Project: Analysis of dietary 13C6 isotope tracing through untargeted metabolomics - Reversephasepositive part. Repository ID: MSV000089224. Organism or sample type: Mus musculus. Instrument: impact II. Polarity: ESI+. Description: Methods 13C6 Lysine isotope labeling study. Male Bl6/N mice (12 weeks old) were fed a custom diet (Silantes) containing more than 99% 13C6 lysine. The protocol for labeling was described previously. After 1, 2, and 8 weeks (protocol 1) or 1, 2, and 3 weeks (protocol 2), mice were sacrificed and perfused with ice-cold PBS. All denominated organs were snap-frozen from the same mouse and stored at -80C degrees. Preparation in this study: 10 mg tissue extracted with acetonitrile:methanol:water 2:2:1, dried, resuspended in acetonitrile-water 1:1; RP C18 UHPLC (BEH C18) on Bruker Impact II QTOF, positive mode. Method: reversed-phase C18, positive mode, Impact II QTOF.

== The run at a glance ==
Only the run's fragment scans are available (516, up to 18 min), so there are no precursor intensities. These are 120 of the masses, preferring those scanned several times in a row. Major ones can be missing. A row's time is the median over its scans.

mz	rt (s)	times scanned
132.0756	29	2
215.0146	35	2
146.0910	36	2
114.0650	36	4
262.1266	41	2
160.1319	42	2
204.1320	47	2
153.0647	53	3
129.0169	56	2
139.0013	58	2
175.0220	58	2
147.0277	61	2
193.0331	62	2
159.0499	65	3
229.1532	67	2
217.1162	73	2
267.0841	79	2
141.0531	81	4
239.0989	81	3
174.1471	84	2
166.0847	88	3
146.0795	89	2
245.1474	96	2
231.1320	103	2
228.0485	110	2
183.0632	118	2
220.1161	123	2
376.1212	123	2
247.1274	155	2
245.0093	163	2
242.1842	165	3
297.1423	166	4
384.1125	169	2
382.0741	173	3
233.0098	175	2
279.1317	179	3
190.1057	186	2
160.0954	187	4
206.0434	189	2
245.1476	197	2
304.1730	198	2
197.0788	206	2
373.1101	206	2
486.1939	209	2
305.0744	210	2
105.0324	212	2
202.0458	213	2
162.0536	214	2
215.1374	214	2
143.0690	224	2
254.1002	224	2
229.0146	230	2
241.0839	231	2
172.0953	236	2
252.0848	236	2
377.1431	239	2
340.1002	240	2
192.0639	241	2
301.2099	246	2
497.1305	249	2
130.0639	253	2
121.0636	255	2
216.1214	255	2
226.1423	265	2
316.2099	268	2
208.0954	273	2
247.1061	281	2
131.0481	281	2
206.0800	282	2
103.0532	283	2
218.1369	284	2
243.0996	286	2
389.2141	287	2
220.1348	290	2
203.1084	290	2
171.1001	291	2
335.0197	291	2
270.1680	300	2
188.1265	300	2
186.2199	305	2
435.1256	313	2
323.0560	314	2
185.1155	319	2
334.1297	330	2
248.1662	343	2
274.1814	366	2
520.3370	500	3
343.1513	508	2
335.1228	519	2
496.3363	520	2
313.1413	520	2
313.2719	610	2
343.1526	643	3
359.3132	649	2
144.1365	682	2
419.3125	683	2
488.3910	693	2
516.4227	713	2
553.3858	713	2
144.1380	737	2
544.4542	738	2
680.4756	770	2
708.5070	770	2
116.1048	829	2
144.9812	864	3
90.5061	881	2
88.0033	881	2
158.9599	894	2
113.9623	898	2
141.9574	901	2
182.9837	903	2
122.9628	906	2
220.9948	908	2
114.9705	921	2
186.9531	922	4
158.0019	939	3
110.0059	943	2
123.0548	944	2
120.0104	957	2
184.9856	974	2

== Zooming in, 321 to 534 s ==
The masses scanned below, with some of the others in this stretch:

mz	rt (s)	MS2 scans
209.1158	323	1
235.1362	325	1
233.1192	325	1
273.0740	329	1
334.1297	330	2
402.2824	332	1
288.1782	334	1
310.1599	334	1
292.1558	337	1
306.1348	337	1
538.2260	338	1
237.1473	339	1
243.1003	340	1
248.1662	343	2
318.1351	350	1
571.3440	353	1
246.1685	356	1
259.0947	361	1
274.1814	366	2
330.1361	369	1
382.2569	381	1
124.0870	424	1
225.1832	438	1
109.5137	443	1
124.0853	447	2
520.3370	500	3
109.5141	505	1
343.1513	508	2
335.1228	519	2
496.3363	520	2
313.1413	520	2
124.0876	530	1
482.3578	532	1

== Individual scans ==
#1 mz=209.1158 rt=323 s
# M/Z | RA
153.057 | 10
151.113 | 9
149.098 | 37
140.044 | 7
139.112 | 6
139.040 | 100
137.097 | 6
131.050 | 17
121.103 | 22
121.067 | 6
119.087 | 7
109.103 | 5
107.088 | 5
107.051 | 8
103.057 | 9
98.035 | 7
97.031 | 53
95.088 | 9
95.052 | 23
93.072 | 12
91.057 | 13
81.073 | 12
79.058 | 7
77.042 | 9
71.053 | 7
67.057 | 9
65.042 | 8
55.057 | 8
Ion formula probably C12H17O3+. The call may need more than this one scan.
Peak formulas, by exact mass:
151.113: C10H15O+ loss of C2H2O2
149.098: C10H13O+ loss of C2H4O2
139.112: C9H15O+ loss of C3H2O2
139.040: C7H7O3+ loss of C5H10
137.097: C9H13O+ loss of C3H4O2
131.050: C9H7O+
121.103: C9H13+ loss of C3H4O3
119.087: C9H11+ loss of C3H6O3
107.051: C7H7O+ loss of C5H10O2

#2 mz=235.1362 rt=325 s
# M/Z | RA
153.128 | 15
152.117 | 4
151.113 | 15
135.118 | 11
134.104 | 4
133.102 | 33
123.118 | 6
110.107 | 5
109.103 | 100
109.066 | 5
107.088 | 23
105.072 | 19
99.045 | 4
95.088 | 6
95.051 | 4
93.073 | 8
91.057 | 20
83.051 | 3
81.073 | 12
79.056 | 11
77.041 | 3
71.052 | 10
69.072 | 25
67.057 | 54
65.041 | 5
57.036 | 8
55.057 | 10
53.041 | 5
Fragments with one fitting formula: 123.118 C9H15+, 105.072 C8H9+. No formula scored well. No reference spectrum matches.

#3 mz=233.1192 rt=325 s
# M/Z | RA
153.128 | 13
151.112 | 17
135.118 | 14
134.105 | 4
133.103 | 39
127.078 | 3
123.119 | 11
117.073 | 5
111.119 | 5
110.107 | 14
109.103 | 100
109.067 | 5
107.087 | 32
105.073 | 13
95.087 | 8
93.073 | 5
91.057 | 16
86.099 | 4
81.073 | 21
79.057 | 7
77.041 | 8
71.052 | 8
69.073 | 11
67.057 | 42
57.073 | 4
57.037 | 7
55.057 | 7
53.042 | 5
Fragments with one fitting formula: 135.118 C10H15+, 133.103 C10H13+, 95.087 C7H11+. No formula scored well. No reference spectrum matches.

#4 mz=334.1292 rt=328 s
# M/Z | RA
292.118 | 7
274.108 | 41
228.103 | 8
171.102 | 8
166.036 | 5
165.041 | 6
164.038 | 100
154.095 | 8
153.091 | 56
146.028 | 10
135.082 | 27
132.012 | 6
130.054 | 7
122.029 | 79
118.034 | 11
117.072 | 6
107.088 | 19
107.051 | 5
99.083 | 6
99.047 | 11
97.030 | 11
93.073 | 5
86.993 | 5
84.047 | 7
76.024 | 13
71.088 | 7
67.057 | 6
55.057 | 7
Fragments with one fitting formula: 135.082 C9H11O+, 107.051 C7H7O+, 97.030 C5H5O2+. No formula scored well. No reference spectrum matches.

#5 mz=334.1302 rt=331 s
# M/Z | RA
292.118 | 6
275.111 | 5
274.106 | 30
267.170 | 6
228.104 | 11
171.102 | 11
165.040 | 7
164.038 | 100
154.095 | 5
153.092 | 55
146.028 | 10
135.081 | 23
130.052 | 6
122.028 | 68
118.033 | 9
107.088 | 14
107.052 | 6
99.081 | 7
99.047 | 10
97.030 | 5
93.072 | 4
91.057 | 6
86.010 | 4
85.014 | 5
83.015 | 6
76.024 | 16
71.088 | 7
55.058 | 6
Ion C14H24NO6S+, likely [M+H]+ of C14H23NO6S; structure open. Class: Carboxylic acids and derivatives.
Peak formulas, by exact mass:
228.104: C14H14NO2+
171.102: C9H15O3+ loss of C5H9NO3S
164.038: C5H10NO3S+ loss of C9H14O3
153.092: C9H13O2+ loss of C5H11NO4S
146.028: C5H8NO2S+ loss of C9H16O4
135.081: C9H11O+ loss of C5H13NO5S
130.052: C5H8NO3+
122.028: C3H8NO2S+
118.033: C4H8NOS+
99.081: C6H11O+
97.030: C5H5O2+
Chance of each structure for C14H23NO6S [M+H]+:
0.08 CC(=O)NC(CSC1CC(=O)OC1CCCCCO)C(=O)O
0.03 CCCCC(O)C1OC(=O)CC1SCC(NC(C)=O)C(=O)O (in silico)
0.89 something else

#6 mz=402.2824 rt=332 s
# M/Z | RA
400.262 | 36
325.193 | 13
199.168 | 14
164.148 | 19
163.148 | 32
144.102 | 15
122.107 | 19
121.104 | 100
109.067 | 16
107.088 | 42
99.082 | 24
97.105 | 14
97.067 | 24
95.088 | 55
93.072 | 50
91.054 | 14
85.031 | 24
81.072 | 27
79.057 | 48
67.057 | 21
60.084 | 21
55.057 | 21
Fragments with one fitting formula: 109.067 C7H9O+, 93.072 C7H9+. No formula scored well. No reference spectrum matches.

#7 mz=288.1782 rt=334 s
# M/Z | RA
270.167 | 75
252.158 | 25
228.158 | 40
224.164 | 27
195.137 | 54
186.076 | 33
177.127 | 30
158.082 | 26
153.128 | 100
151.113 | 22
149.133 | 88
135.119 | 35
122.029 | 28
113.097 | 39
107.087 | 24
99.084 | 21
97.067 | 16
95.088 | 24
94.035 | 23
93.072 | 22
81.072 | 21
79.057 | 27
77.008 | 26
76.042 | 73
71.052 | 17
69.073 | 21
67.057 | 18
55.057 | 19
Fragments with one fitting formula: 149.133 C11H17+, 107.087 C8H11+. No formula scored well. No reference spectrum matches.

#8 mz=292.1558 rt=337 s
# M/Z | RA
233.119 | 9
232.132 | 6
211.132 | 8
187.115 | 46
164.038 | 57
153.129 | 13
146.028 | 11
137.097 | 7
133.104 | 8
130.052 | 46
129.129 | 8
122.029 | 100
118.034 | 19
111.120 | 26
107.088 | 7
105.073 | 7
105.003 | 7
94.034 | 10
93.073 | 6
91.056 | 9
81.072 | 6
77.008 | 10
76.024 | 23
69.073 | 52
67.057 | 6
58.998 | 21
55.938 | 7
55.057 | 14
Fragments with one fitting formula: 153.129 C10H17O+, 130.052 C5H8NO3+, 91.056 C7H7+. No formula scored well. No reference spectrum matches.

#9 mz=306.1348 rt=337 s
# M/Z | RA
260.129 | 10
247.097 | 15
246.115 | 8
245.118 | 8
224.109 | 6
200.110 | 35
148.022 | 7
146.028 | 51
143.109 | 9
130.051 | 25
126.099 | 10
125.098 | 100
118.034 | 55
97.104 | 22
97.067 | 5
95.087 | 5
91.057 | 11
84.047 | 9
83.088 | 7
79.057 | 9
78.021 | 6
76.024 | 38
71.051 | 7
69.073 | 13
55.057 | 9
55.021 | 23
Fragments with one fitting formula: 130.051 C5H8NO3+, 125.098 C8H13O+, 95.087 C7H11+. No formula scored well. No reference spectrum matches.

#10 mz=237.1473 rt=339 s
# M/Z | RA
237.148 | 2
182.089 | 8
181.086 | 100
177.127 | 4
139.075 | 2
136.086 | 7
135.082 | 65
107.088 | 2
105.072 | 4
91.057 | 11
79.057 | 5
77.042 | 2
Ion formula probably C14H21O3+. The call may need more than this one scan.
Peak formulas, by exact mass:
237.148: C14H21O3+ precursor
181.086: C10H13O3+ loss of C4H8
135.082: C9H11O+ loss of C5H10O2

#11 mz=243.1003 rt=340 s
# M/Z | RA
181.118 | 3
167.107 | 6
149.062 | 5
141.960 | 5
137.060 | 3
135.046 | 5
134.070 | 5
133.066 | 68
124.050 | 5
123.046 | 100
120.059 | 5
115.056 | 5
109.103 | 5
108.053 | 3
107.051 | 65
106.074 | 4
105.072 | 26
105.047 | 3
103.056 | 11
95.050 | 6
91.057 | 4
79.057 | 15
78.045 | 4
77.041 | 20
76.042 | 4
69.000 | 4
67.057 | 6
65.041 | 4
Fragments with one fitting formula: 123.046 C7H7O2+, 109.103 C8H13+. No formula scored well. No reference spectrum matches.

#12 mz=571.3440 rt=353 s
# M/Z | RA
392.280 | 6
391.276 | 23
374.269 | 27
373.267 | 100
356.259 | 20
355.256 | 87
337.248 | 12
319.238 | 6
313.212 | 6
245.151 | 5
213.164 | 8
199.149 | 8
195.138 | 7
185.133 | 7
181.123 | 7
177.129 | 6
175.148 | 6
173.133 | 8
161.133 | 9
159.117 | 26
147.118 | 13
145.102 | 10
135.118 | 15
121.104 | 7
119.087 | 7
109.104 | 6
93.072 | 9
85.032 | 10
Ion formula probably C30H51O10+.

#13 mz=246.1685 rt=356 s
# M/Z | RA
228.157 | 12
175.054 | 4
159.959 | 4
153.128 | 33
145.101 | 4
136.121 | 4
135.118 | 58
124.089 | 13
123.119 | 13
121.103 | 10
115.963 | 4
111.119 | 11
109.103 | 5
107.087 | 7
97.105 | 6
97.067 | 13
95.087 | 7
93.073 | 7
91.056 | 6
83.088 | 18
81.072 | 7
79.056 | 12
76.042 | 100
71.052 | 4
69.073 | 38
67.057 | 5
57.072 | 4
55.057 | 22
[M+H]+, C12H23NO4, C(C(=O)NCC(=O)O)C(O)CCCCCCC, 3-hydroxydecanoyl glycine [level 2] Isomers are not excluded.
Peak formulas, by exact mass:
153.128: C10H17O+ loss of C2H7NO3
135.118: C10H15+
107.087: C8H11+
95.087: C7H11+ loss of C5H13NO4

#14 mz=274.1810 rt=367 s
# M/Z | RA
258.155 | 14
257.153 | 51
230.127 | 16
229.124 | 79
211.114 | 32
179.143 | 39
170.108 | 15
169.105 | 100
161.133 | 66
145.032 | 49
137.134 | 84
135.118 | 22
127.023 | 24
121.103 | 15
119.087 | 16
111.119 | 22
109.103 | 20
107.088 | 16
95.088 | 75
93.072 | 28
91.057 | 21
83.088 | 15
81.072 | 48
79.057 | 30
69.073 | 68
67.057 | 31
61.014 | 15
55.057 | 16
Fragments with one fitting formula: 161.133 C12H17+, 137.134 C10H17+, 135.118 C10H15+, 119.087 C9H11+, 109.103 C8H13+. No formula scored well. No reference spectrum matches.

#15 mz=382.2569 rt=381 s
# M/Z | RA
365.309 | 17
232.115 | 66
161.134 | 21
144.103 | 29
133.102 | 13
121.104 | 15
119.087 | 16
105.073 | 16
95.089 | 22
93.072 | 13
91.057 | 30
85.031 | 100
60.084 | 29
Fragments with one fitting formula: 161.134 C12H17+, 133.102 C10H13+, 119.087 C9H11+. No formula scored well. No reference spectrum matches.

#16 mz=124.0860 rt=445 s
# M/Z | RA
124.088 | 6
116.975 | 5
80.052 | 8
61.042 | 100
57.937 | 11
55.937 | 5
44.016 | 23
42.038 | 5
Ion C6H10N3+, likely [M+H]+ of C6H9N3; structure open. Some main peaks are unassigned, so the spectrum may be mixed.

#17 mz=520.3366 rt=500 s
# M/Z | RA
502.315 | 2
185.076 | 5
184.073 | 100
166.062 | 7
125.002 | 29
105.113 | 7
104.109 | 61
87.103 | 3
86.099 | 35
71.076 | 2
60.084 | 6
Level 3: LPC 18:2 | C26H50NO7P | [M+H]+.
Peak formulas, by exact mass:
125.002: C2H6O4P+

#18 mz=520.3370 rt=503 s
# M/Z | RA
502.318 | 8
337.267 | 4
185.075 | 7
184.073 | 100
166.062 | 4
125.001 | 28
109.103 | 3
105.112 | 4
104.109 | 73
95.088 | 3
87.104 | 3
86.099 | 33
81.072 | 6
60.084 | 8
Lipid: LPC 18:2 (C26H50NO7P, [M+H]+).
Peak formulas, by exact mass:
184.073: C5H15NO4P+
125.001: C2H6O4P+

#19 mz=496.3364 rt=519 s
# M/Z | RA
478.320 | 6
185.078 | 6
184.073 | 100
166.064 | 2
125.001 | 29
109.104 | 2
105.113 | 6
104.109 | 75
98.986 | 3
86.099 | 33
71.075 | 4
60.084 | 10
C24H50NO7P, seen as [M+H]+: LPC 16:0. The spectrum gives chain length, not branching or attachment site. Class: lysophosphatidylcholine.
Peak formulas, by exact mass:
184.073: C5H15NO4P+
166.064: C5H13NO3P+
125.001: C2H6O4P+

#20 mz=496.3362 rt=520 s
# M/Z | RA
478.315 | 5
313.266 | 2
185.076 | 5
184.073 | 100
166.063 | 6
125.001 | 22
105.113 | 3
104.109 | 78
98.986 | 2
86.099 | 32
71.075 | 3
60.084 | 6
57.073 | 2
Fragments are those of a lysophosphatidylcholine. Mass fits LPC 16:0, C24H50NO7P, as [M+H]+. The spectrum gives chain length, not branching or attachment site.
Peak formulas, by exact mass:
166.063: C5H13NO3P+
125.001: C2H6O4P+

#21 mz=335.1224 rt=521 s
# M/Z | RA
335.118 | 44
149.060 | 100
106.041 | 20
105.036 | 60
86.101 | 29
Ion C19H20NaO4+, likely [M+Na]+ of C19H20O4; structure open. This ion alone may not settle the call.
Peak formulas, by exact mass:
149.060: C9H9O2+ loss of C10H11NaO2

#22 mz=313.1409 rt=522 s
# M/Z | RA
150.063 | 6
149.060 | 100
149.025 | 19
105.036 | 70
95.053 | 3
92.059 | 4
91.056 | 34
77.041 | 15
Elutes with scan 21, and the two masses fit one molecule, C19H20O4, as [M+Na]+ there and [M+H]+ here. Benzyl butyl phthalate, CCCCOC(=O)c1ccccc1C(=O)OCc1ccccc1 or a close isomer (C19H20O4, [M+H]+). Class: Benzene and substituted derivatives. A better scan would help confirm this.
Peak formulas, by exact mass:
149.060: C9H9O2+ loss of C10H12O2
149.025: C8H5O3+ loss of C11H16O

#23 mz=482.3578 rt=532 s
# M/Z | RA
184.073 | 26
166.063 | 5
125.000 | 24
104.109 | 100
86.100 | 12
Ion formula C24H53NO6P+; adduct and structure open. A better scan would help confirm this. Some main peaks are unassigned, so the spectrum may be mixed.

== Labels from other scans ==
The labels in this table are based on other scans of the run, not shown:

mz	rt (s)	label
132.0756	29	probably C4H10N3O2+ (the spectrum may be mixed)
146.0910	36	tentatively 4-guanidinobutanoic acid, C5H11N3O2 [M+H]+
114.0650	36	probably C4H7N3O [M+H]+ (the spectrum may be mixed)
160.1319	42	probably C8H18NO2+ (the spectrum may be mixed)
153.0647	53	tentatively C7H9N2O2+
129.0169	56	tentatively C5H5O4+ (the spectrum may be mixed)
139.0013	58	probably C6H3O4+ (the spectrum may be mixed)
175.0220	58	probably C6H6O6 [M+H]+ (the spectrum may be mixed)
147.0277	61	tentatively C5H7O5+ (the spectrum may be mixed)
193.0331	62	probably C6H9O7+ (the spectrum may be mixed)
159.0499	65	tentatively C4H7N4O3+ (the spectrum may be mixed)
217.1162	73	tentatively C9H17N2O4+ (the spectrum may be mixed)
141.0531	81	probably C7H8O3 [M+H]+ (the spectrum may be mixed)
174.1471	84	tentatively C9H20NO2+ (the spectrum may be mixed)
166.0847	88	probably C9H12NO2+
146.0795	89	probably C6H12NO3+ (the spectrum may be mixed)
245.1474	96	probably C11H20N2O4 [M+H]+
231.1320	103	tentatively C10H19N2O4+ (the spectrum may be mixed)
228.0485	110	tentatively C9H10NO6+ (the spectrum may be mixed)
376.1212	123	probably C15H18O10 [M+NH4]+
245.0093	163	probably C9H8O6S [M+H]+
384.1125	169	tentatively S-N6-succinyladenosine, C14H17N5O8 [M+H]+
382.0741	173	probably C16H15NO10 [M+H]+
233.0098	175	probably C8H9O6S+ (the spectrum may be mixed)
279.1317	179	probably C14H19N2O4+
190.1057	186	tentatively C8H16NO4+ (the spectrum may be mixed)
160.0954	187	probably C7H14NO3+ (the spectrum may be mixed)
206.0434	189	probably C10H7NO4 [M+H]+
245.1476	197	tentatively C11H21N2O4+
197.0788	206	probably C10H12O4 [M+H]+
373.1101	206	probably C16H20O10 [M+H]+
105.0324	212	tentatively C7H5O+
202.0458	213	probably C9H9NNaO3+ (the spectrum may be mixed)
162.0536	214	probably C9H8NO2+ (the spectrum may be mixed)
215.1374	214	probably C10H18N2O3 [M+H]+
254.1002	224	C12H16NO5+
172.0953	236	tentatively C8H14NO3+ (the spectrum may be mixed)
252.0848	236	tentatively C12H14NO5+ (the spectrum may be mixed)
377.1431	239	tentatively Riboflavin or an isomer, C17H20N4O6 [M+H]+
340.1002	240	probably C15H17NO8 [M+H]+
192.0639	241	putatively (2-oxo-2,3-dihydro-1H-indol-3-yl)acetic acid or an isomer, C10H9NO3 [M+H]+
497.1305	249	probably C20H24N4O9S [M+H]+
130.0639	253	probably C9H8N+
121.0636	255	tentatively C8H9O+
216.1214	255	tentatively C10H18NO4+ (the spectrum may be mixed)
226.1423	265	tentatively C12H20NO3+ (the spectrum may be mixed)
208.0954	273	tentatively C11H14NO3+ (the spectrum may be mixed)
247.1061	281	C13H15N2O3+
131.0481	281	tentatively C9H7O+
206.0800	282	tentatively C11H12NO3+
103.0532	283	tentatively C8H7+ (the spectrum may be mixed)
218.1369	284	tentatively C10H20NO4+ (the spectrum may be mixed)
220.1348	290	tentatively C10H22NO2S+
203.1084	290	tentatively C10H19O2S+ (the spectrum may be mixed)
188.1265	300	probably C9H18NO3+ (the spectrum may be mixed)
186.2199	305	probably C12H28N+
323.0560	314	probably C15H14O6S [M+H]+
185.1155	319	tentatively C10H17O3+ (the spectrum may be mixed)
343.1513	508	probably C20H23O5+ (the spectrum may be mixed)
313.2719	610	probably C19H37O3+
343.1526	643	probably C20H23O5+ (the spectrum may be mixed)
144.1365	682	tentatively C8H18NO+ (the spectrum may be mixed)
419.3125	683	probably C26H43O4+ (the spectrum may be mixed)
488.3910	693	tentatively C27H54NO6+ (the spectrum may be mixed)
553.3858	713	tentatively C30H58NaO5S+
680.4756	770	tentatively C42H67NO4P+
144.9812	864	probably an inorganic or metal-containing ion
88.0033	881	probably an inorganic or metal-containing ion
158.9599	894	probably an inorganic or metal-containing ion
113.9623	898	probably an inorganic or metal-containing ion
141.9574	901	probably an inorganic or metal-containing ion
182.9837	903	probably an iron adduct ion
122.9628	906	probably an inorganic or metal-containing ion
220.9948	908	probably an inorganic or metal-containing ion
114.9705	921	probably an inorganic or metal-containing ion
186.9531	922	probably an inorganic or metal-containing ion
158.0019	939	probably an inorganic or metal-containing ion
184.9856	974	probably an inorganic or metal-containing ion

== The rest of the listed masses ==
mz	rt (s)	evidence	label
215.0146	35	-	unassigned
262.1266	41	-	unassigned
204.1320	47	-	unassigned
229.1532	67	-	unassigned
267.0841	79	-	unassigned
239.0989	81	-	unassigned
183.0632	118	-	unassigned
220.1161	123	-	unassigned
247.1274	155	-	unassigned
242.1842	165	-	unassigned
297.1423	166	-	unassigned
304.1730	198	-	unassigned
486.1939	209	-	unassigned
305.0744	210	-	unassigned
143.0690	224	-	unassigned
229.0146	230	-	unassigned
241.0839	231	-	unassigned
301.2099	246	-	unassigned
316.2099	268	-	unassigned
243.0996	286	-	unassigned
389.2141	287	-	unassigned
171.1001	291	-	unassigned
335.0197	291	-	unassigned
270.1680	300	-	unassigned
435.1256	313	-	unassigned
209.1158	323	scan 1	tentatively C12H17O3+
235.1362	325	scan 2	unassigned
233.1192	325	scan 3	unassigned
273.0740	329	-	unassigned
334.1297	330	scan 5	probably C14H23NO6S [M+H]+
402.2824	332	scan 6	unassigned
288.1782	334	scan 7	unassigned
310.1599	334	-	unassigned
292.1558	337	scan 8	unassigned
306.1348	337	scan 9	unassigned
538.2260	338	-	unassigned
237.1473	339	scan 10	tentatively C14H21O3+
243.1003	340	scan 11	unassigned
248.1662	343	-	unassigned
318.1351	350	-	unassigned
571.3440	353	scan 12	tentatively C30H51O10+
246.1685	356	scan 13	putatively 3-hydroxydecanoyl glycine, C12H23NO4 [M+H]+
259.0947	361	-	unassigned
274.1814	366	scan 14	unassigned
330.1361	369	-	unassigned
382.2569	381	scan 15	unassigned
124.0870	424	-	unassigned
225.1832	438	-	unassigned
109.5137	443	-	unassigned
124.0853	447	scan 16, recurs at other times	probably C6H9N3 [M+H]+ (the spectrum may be mixed) (perhaps background, or a peak's tail)
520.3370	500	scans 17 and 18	LPC 18:2, C26H50NO7P [M+H]+
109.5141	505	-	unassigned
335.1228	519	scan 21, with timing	probably [M+Na]+ of the molecule that gives 313.1413 (likely Benzyl butyl phthalate or an isomer), usually a lab contaminant
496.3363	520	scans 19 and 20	putatively LPC 16:0, C24H50NO7P [M+H]+
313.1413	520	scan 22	likely Benzyl butyl phthalate or an isomer, C19H20O4 [M+H]+, usually a lab contaminant
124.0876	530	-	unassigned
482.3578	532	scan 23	probably C24H53NO6P+ (the spectrum may be mixed)
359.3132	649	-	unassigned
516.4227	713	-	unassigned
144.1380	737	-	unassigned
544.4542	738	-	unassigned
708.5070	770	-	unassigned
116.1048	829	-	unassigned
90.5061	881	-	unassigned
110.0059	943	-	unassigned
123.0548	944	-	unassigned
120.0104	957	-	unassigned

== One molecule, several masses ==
- At 520 s, 2 masses probably come from one molecule, likely Benzyl butyl phthalate or an isomer (C19H20O4), usually a lab contaminant: 313.1413 [M+H]+ and 335.1228 [M+Na]+.